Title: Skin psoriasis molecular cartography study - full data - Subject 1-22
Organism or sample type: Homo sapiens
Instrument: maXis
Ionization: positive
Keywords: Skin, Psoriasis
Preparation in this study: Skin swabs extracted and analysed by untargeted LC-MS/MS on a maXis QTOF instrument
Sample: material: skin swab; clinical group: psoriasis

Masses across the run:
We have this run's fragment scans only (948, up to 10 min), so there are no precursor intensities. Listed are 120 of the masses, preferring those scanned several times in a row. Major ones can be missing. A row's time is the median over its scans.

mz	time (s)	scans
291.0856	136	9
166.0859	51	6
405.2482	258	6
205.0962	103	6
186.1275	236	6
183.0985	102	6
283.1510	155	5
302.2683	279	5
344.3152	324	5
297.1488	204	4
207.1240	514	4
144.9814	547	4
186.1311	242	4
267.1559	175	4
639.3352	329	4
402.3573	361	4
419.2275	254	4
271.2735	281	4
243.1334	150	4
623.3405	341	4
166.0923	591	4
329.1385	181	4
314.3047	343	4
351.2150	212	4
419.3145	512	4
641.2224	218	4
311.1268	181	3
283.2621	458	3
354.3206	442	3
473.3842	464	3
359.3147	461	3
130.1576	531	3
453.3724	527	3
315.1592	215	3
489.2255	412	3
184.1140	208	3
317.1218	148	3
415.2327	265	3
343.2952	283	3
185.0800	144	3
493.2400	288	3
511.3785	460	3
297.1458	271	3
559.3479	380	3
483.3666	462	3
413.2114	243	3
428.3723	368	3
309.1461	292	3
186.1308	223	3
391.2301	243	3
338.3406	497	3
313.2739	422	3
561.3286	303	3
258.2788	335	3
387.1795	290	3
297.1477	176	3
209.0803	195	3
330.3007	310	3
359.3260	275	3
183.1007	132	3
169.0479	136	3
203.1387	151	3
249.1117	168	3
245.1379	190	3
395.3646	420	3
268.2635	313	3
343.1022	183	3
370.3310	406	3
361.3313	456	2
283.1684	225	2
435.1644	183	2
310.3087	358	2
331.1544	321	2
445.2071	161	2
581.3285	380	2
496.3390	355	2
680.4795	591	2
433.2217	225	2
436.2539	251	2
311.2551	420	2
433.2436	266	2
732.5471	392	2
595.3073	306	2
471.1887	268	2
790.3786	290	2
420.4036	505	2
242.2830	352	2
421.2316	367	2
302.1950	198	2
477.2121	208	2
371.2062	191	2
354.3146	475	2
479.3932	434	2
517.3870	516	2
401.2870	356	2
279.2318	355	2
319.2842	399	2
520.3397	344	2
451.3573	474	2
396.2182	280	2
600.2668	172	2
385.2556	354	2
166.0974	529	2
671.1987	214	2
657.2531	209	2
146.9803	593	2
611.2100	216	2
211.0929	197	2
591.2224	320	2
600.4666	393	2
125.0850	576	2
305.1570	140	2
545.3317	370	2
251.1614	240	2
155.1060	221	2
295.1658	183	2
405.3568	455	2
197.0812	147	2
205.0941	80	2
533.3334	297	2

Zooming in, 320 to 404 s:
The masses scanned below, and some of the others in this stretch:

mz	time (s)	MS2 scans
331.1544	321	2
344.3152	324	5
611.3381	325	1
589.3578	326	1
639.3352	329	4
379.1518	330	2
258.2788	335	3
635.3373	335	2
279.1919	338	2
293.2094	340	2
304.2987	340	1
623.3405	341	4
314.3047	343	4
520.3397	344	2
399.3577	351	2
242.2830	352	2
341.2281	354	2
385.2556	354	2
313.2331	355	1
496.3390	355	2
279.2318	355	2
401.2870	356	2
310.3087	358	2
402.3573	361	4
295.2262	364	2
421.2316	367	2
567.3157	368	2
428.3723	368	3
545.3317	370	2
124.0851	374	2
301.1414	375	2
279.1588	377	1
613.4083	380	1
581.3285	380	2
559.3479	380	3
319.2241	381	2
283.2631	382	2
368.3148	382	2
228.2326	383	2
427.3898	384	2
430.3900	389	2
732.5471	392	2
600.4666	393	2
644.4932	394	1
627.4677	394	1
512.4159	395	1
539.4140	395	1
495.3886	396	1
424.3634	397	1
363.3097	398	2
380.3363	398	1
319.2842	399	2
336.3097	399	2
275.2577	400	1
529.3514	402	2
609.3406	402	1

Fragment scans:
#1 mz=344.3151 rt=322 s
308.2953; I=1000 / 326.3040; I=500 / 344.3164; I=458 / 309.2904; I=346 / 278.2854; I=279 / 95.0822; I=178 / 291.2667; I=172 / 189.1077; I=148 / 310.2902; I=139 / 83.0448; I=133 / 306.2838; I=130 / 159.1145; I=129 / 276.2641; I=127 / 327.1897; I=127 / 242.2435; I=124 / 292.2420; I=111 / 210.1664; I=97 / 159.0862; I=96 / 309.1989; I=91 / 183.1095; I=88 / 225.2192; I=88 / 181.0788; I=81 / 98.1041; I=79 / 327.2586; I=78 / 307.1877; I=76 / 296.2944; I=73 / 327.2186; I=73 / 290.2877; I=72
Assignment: Composition C20H42NO3+; not identified further.
Peak assignments: 344.3164: C20H42NO3+ precursor | 326.3040: C20H40NO2+ (H2O lost) | 308.2953: C20H38NO+ (2 H2O lost) | 296.2944: C19H38NO+ (CH4O2 lost) | 291.2667: C20H35O+ (2 H2O + NH3 lost) | 278.2854: C19H36N+ | 225.2192: C15H29O+

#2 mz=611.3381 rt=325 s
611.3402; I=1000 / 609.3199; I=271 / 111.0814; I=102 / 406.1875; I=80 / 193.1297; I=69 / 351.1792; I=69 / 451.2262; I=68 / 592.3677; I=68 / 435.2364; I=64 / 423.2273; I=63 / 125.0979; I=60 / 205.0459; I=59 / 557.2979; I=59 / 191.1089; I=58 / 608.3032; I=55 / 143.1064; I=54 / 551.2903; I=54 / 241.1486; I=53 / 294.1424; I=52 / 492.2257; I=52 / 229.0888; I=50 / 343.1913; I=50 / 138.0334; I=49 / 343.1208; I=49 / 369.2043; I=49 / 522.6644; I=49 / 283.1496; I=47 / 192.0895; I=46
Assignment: Low-mass fragments fit 111.0814 C7H11O+.

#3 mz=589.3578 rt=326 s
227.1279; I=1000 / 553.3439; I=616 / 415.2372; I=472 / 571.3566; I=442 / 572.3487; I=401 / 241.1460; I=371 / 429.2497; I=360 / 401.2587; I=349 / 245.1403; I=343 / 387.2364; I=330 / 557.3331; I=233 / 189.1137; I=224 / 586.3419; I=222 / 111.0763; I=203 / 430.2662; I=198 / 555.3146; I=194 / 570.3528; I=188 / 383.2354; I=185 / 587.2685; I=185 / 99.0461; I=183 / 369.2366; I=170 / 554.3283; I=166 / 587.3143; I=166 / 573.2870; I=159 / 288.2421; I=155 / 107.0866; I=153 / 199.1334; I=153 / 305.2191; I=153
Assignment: Losses from the precursor: CH4O to 557.3331.

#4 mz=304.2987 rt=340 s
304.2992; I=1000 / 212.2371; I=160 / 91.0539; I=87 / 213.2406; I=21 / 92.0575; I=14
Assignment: [M]+ of C21H38N: Benzododecinium, CCCCCCCCCCCC[N+](C)(C)Cc1ccccc1, or an isomer much like it. Likely class: Benzene and substituted derivatives.
Peak assignments: 304.2992: C21H38N+ precursor | 212.2371: C14H30N+ (C7H8 lost) | 91.0539: C7H7+

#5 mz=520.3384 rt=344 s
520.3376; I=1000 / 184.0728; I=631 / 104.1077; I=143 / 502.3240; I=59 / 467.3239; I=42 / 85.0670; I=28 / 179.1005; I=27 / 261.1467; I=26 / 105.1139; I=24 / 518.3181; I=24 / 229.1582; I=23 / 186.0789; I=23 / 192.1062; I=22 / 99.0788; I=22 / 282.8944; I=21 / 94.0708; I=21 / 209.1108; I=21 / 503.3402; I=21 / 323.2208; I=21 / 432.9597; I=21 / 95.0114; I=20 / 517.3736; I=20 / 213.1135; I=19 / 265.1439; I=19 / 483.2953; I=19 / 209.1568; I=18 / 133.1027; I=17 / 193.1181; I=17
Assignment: lysophosphatidylcholine; LPC 18:2; C26H50NO7P; [M+H]+.
Peak assignments: 520.3376: C26H51NO7P+ precursor | 261.1467: C16H21O3+ | 184.0728: C5H15NO4P+ | 104.1077: C5H14NO+

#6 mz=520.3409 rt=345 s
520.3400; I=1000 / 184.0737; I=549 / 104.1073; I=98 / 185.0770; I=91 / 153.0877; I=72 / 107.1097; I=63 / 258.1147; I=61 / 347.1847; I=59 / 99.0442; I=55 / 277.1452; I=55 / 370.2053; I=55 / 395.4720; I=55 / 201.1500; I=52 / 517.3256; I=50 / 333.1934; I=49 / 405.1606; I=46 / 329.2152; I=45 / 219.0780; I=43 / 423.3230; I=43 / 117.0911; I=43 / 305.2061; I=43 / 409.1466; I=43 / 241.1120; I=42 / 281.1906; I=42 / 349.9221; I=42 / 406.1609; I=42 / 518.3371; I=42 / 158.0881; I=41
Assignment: Lipid: LPC 18:2 (C26H50NO7P, [M+H]+).
Peak assignments: 520.3400: C26H51NO7P+ precursor | 423.3230: C22H48O5P+ (C4H3NO2 lost) | 281.1906: C20H25O+ | 219.0780: C9H16O4P+ | 184.0737: C5H15NO4P+ | 117.0911: C6H13O2+ | 104.1073: C5H14NO+ | 99.0442: C5H7O2+

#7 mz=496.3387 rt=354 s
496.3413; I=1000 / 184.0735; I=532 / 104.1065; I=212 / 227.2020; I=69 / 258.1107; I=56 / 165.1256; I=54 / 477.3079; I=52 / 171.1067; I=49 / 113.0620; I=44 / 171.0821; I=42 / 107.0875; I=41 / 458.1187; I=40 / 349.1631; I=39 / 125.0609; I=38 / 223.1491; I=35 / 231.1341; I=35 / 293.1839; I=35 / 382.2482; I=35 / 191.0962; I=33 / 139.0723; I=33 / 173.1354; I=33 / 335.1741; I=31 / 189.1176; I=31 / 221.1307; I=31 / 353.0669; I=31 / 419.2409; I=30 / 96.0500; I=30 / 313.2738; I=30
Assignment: LPC 16:0, C24H50NO7P, [M+H]+; lysophosphatidylcholine by its class-specific fragments.
Peak assignments: 496.3413: C24H51NO7P+ precursor | 382.2482: C21H37NO3P+ | 313.2738: C19H37O3+ | 223.1491: C17H19+ | 184.0735: C5H15NO4P+ | 104.1065: C5H14NO+

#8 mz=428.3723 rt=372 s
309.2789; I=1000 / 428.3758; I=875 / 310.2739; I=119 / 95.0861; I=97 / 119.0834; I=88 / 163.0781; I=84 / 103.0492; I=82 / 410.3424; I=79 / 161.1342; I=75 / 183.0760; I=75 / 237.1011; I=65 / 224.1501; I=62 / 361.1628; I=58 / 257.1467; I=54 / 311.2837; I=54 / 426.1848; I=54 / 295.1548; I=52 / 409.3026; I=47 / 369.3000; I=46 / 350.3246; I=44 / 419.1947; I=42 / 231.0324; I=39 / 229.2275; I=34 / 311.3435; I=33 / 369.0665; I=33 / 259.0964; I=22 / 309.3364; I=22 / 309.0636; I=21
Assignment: Composition C25H50NO4+; not identified further.
Peak assignments: 428.3758: C25H50NO4+ precursor | 369.3000: C22H41O4+ (C3H9N lost) | 310.2739: C19H36NO2+ | 309.2789: C20H37O2+ | 95.0861: C7H11+

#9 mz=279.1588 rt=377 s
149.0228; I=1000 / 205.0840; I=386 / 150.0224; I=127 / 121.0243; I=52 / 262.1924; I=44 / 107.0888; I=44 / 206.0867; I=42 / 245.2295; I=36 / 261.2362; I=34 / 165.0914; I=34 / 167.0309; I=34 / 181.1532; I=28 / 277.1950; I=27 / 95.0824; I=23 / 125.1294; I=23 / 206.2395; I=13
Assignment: Likely formula C16H22O4 ([M+H]+, ion C16H23O4+). Likely class: Benzene and substituted derivatives.
Possible structures for C16H22O4 [M+H]+ (probability): Dibutyl phthalate, CCCCOC(=O)c1ccccc1C(=O)OCCCC 0.11 | something else 0.89
Peak assignments: 205.0840: C12H13O3+ (C4H10O lost) | 149.0228: C8H5O3+

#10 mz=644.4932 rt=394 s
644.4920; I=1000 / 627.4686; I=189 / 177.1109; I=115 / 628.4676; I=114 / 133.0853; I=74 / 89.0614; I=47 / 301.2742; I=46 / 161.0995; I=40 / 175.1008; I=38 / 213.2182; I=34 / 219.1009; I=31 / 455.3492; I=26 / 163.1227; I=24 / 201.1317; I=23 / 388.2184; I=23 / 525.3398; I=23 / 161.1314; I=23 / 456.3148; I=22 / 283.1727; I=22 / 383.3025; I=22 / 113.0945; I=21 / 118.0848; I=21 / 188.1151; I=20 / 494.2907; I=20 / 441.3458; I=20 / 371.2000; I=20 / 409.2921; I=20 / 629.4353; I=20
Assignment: [M+NH4]+ of C32H66O11; a weak lead is CCCCCCCCCCCCOCCOCCOCCOCCOCCOCCOCCOCCOCCOCCO or something close to it.
Peak assignments: 644.4920: C32H70NO11+ precursor | 627.4686: C32H67O11+ (NH3 lost) | 456.3148: C21H46NO9+ | 388.2184: C15H34NO10+ | 301.2742: C18H37O3+ | 283.1727: C12H27O7+ | 219.1009: C13H15O3+ | 177.1109: C8H17O4+ | 161.1314: C12H17+ | 133.0853: C6H13O3+

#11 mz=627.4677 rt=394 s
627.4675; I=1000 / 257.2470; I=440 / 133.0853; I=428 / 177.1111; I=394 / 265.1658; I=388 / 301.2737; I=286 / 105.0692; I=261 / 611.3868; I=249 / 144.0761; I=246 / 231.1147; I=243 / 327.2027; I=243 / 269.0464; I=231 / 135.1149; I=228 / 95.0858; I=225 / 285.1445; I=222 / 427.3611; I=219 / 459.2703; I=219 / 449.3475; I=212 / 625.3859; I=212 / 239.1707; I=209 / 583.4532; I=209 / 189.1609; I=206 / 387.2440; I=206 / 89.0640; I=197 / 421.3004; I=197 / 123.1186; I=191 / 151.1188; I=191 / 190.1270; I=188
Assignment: Comes out with scan 10, and the two masses fit one molecule, C32H66O11, as [M+NH4]+ there and [M+H]+ here. That would make the ion C32H67O11+.

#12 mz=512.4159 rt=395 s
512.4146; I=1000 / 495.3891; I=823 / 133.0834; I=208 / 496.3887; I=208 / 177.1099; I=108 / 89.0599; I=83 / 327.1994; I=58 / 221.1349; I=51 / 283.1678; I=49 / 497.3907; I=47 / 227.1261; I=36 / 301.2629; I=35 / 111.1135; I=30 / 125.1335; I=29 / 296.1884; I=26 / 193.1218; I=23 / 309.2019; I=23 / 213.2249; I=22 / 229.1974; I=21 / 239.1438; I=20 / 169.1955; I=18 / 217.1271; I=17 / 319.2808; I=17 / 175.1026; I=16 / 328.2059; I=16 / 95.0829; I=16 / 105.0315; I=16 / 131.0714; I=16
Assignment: [M+NH4]+ of C26H54O8; a weak lead is Dodecylheptaglycol, CCCCCCCCCCCCOCCOCCOCCOCCOCCOCCOCCO or something close to it. A better scan would help confirm this.
Peak assignments: 512.4146: C26H58NO8+ precursor | 495.3891: C26H55O8+ (NH3 lost) | 327.1994: C14H31O8+ | 227.1261: C12H19O4+ | 89.0599: C4H9O2+

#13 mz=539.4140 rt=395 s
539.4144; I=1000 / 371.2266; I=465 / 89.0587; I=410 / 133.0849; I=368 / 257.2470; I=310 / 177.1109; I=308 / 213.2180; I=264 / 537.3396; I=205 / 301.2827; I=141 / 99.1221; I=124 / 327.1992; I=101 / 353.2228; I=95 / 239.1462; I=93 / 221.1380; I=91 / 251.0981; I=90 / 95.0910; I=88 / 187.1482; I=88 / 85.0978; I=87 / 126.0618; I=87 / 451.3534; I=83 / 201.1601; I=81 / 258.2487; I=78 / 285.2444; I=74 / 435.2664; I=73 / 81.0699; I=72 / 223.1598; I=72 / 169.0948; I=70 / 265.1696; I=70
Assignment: Likely formula C28H58O9 ([M+H]+, ion C28H59O9+).

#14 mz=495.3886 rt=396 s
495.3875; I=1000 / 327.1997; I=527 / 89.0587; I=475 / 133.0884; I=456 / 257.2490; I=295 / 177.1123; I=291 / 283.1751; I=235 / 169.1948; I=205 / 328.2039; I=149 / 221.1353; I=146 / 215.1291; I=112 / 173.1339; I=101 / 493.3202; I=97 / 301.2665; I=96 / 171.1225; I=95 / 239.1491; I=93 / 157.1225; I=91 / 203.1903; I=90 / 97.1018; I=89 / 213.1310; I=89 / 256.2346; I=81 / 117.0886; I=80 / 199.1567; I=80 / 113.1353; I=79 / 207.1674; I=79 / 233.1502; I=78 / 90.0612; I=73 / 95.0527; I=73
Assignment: Appears at about the same time as scan 12, and the two masses fit one molecule, C26H54O8, as [M+NH4]+ there and [M+H]+ here. The ion is then C26H55O8+.

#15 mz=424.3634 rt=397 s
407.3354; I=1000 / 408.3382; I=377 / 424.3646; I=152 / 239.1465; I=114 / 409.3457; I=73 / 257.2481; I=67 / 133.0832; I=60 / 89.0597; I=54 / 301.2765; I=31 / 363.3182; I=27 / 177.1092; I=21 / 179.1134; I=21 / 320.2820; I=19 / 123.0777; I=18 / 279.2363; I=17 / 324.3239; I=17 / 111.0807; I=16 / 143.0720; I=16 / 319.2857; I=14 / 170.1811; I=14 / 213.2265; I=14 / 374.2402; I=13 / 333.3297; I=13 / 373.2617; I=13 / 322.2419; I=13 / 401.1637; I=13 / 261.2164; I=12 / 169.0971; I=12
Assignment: [M+NH4]+ of C22H46O6; probably Laureth-5, CCCCCCCCCCCCOCCOCCOCCOCCOCCO or a near isomer. A better scan would help confirm this.
Peak assignments: 424.3646: C22H50NO6+ precursor | 407.3354: C22H47O6+ (NH3 lost)

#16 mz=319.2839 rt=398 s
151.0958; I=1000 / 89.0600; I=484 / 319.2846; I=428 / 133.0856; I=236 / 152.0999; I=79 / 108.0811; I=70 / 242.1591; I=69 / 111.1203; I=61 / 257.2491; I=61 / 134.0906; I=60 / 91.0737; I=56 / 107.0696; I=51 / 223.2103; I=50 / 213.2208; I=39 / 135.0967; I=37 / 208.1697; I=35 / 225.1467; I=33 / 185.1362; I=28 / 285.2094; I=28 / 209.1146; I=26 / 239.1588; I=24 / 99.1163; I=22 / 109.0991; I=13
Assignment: Likely formula C18H38O4 ([M+H]+, ion C18H39O4+). A better scan would help confirm this.
Possible structures for C18H38O4 [M+H]+ (probability): Triethylene Glycol Monododecyl Ether, CCCCCCCCCCCCOCCOCCOCCO 0.12 | something else 0.88
Peak assignments: 319.2846: C18H39O4+ precursor | 151.0958: C6H15O4+ | 107.0696: C4H11O3+

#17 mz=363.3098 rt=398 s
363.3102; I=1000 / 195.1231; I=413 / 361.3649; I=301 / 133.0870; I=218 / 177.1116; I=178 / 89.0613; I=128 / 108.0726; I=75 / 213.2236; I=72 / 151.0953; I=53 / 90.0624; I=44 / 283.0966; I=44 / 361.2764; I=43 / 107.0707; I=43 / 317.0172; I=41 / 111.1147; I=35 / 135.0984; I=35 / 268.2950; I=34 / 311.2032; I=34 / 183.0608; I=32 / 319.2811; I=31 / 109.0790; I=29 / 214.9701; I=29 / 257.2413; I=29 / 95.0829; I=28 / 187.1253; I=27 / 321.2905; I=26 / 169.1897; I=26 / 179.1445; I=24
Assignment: [M+H]+ of C20H42O5; a weak lead is 3,6,9,12-Tetraoxatetracosan-1-ol, CCCCCCCCCCCCOCCOCCOCCOCCO or something close to it.

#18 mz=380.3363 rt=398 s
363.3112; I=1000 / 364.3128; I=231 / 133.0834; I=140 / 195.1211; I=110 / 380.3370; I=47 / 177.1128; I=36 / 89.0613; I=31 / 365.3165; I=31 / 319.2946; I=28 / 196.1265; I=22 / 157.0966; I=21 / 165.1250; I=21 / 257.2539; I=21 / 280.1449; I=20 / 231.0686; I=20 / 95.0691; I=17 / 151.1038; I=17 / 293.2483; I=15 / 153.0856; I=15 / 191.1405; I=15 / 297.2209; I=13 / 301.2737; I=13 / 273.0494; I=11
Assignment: Appears at about the same time as scan 17, and together they fit one molecule, C20H42O5, as [M+H]+ there and [M+NH4]+ here. [M+NH4]+ of C20H42O5; probably 3,6,9,12-Tetraoxatetracosan-1-ol, CCCCCCCCCCCCOCCOCCOCCOCCO or a near isomer. A better scan would help confirm this.
Peak assignments: 380.3370: C20H46NO5+ precursor | 363.3112: C20H43O5+ (NH3 lost) | 195.1211: C8H19O5+

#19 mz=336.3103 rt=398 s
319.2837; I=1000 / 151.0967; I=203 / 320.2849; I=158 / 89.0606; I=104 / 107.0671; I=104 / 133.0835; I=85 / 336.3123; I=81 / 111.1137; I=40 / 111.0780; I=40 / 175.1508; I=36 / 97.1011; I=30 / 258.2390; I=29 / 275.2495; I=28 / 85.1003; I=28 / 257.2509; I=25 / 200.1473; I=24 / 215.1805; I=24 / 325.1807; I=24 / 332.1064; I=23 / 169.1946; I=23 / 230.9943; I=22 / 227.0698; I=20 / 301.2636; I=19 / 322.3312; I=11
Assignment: Appears at about the same time as scan 16, and the two masses fit one molecule, C18H38O4, as [M+H]+ there and [M+NH4]+ here. That would make the ion C18H42NO4+.
Possible structures for C18H38O4 [M+NH4]+ (probability): Triethylene Glycol Monododecyl Ether, CCCCCCCCCCCCOCCOCCOCCO 0.10 | something else 0.90
Peak assignments: 336.3123: C18H42NO4+ precursor | 319.2837: C18H39O4+ (NH3 lost) | 151.0967: C6H15O4+

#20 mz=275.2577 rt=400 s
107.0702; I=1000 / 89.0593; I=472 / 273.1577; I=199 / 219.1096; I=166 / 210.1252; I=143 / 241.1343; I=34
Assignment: [M+H]+ of C16H34O3; a weak lead is 2-(2-dodecoxyethoxy)ethanol, CCCCCCCCCCCCOCCOCCO or something close to it. Likely class: Organooxygen compounds. A better scan would help confirm this.
Peak assignments: 107.0702: C4H11O3+

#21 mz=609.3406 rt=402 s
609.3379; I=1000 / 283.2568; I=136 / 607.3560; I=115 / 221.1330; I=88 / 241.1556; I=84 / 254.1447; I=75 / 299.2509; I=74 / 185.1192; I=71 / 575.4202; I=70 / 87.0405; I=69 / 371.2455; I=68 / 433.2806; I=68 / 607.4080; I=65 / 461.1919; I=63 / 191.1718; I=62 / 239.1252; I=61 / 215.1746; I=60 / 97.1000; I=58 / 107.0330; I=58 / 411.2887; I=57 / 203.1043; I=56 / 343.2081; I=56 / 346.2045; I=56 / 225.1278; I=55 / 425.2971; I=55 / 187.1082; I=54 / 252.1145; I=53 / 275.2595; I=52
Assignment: Tentative composition C34H50NaO8+. Another ion of the same compound would help confirm this.

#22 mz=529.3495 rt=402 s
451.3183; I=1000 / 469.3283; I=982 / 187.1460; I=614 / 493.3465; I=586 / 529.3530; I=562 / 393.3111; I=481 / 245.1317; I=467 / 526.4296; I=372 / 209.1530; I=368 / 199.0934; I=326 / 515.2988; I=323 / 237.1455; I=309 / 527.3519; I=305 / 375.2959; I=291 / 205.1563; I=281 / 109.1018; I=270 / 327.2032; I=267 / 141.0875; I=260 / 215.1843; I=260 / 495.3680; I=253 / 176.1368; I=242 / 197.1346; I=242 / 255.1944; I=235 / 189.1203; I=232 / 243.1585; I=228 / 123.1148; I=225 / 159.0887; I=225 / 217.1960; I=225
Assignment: Tentative composition C32H49O6+. A better scan would help confirm this. Some main peaks are unassigned, so the spectrum may be mixed.

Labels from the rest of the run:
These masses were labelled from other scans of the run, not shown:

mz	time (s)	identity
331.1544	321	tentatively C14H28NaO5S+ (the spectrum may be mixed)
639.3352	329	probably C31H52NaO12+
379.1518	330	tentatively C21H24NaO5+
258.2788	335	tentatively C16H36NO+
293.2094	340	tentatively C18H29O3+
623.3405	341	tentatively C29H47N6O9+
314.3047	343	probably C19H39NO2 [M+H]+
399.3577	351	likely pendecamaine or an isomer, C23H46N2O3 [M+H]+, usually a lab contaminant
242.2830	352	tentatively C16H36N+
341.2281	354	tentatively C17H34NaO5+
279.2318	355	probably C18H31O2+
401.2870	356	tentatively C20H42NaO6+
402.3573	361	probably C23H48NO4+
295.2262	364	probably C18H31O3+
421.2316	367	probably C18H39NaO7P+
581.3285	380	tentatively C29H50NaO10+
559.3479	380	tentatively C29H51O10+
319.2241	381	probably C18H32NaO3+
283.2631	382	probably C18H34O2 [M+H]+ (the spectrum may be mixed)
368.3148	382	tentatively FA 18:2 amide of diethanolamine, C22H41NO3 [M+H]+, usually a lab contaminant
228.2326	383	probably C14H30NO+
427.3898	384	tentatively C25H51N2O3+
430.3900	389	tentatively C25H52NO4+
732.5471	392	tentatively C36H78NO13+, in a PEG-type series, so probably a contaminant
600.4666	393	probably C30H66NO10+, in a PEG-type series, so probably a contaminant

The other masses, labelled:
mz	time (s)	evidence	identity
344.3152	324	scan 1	C20H42NO3+
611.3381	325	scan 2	unassigned
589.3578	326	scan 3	unassigned
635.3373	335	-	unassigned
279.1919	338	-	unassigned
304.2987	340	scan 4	Benzododecinium or an isomer, C21H38N [M]+, usually a lab contaminant
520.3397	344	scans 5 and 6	LPC 18:2, C26H50NO7P [M+H]+
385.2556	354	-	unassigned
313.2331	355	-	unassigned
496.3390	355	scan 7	LPC 16:0, C24H50NO7P [M+H]+
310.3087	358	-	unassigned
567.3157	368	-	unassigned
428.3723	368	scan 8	C25H50NO4+
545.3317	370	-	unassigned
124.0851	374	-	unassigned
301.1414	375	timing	probably [M+Na]+ of the molecule that gives 279.1588 (C16H22O4)
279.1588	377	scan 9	probably C16H22O4 [M+H]+
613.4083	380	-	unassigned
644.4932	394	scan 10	tentatively CCCCCCCCCCCCOCCOCCOCCOCCOCCOCCOCCOCCOCCOCCO or an isomer, C32H66O11 [M+NH4]+, usually a lab contaminant
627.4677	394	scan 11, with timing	probably [M+H]+ of the molecule that gives 644.4932 (tentatively CCCCCCCCCCCCOCCOCCOCCOCCOCCOCCOCCOCCOCCOCCO or an isomer), usually a lab contaminant
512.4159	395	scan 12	tentatively Dodecylheptaglycol or an isomer, C26H54O8 [M+NH4]+, usually a lab contaminant
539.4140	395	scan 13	probably C28H58O9 [M+H]+, in a PEG-type series, so probably a contaminant
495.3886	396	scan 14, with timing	probably [M+H]+ of the molecule that gives 512.4159 (tentatively Dodecylheptaglycol or an isomer), usually a lab contaminant
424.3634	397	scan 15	likely Laureth-5 or an isomer, C22H46O6 [M+NH4]+, usually a lab contaminant
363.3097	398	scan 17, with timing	probably [M+H]+ of the molecule that gives 380.3363 (likely 3,6,9,12-Tetraoxatetracosan-1-ol or an isomer), usually a lab contaminant
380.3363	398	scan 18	likely 3,6,9,12-Tetraoxatetracosan-1-ol or an isomer, C20H42O5 [M+NH4]+, usually a lab contaminant
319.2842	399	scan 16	probably C18H38O4 [M+H]+
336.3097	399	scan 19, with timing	probably [M+NH4]+ of the molecule that gives 319.2842 (C18H38O4)
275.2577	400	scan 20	tentatively 2-(2-dodecoxyethoxy)ethanol or an isomer, C16H34O3 [M+H]+, usually a lab contaminant
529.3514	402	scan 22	tentatively C32H49O6+ (the spectrum may be mixed)
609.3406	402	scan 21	tentatively C34H50NaO8+

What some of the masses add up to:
- At 377 s, 2 masses probably come from one molecule, C16H22O4: 279.1588 [M+H]+ and 301.1414 [M+Na]+.
- At 394 s, 2 masses probably come from one molecule, tentatively CCCCCCCCCCCCOCCOCCOCCOCCOCCOCCOCCOCCOCCOCCO or an isomer (C32H66O11), usually a lab contaminant: 644.4932 [M+NH4]+ and 627.4677 [M+H]+.
- At 395 s, 2 masses probably come from one molecule, tentatively Dodecylheptaglycol or an isomer (C26H54O8), usually a lab contaminant: 512.4159 [M+NH4]+ and 495.3886 [M+H]+.
- At 398 s, 2 masses probably come from one molecule, likely 3,6,9,12-Tetraoxatetracosan-1-ol or an isomer (C20H42O5), usually a lab contaminant: 380.3363 [M+NH4]+ and 363.3097 [M+H]+.
- At 399 s, 2 masses probably come from one molecule, C18H38O4: 319.2842 [M+H]+ and 336.3097 [M+NH4]+.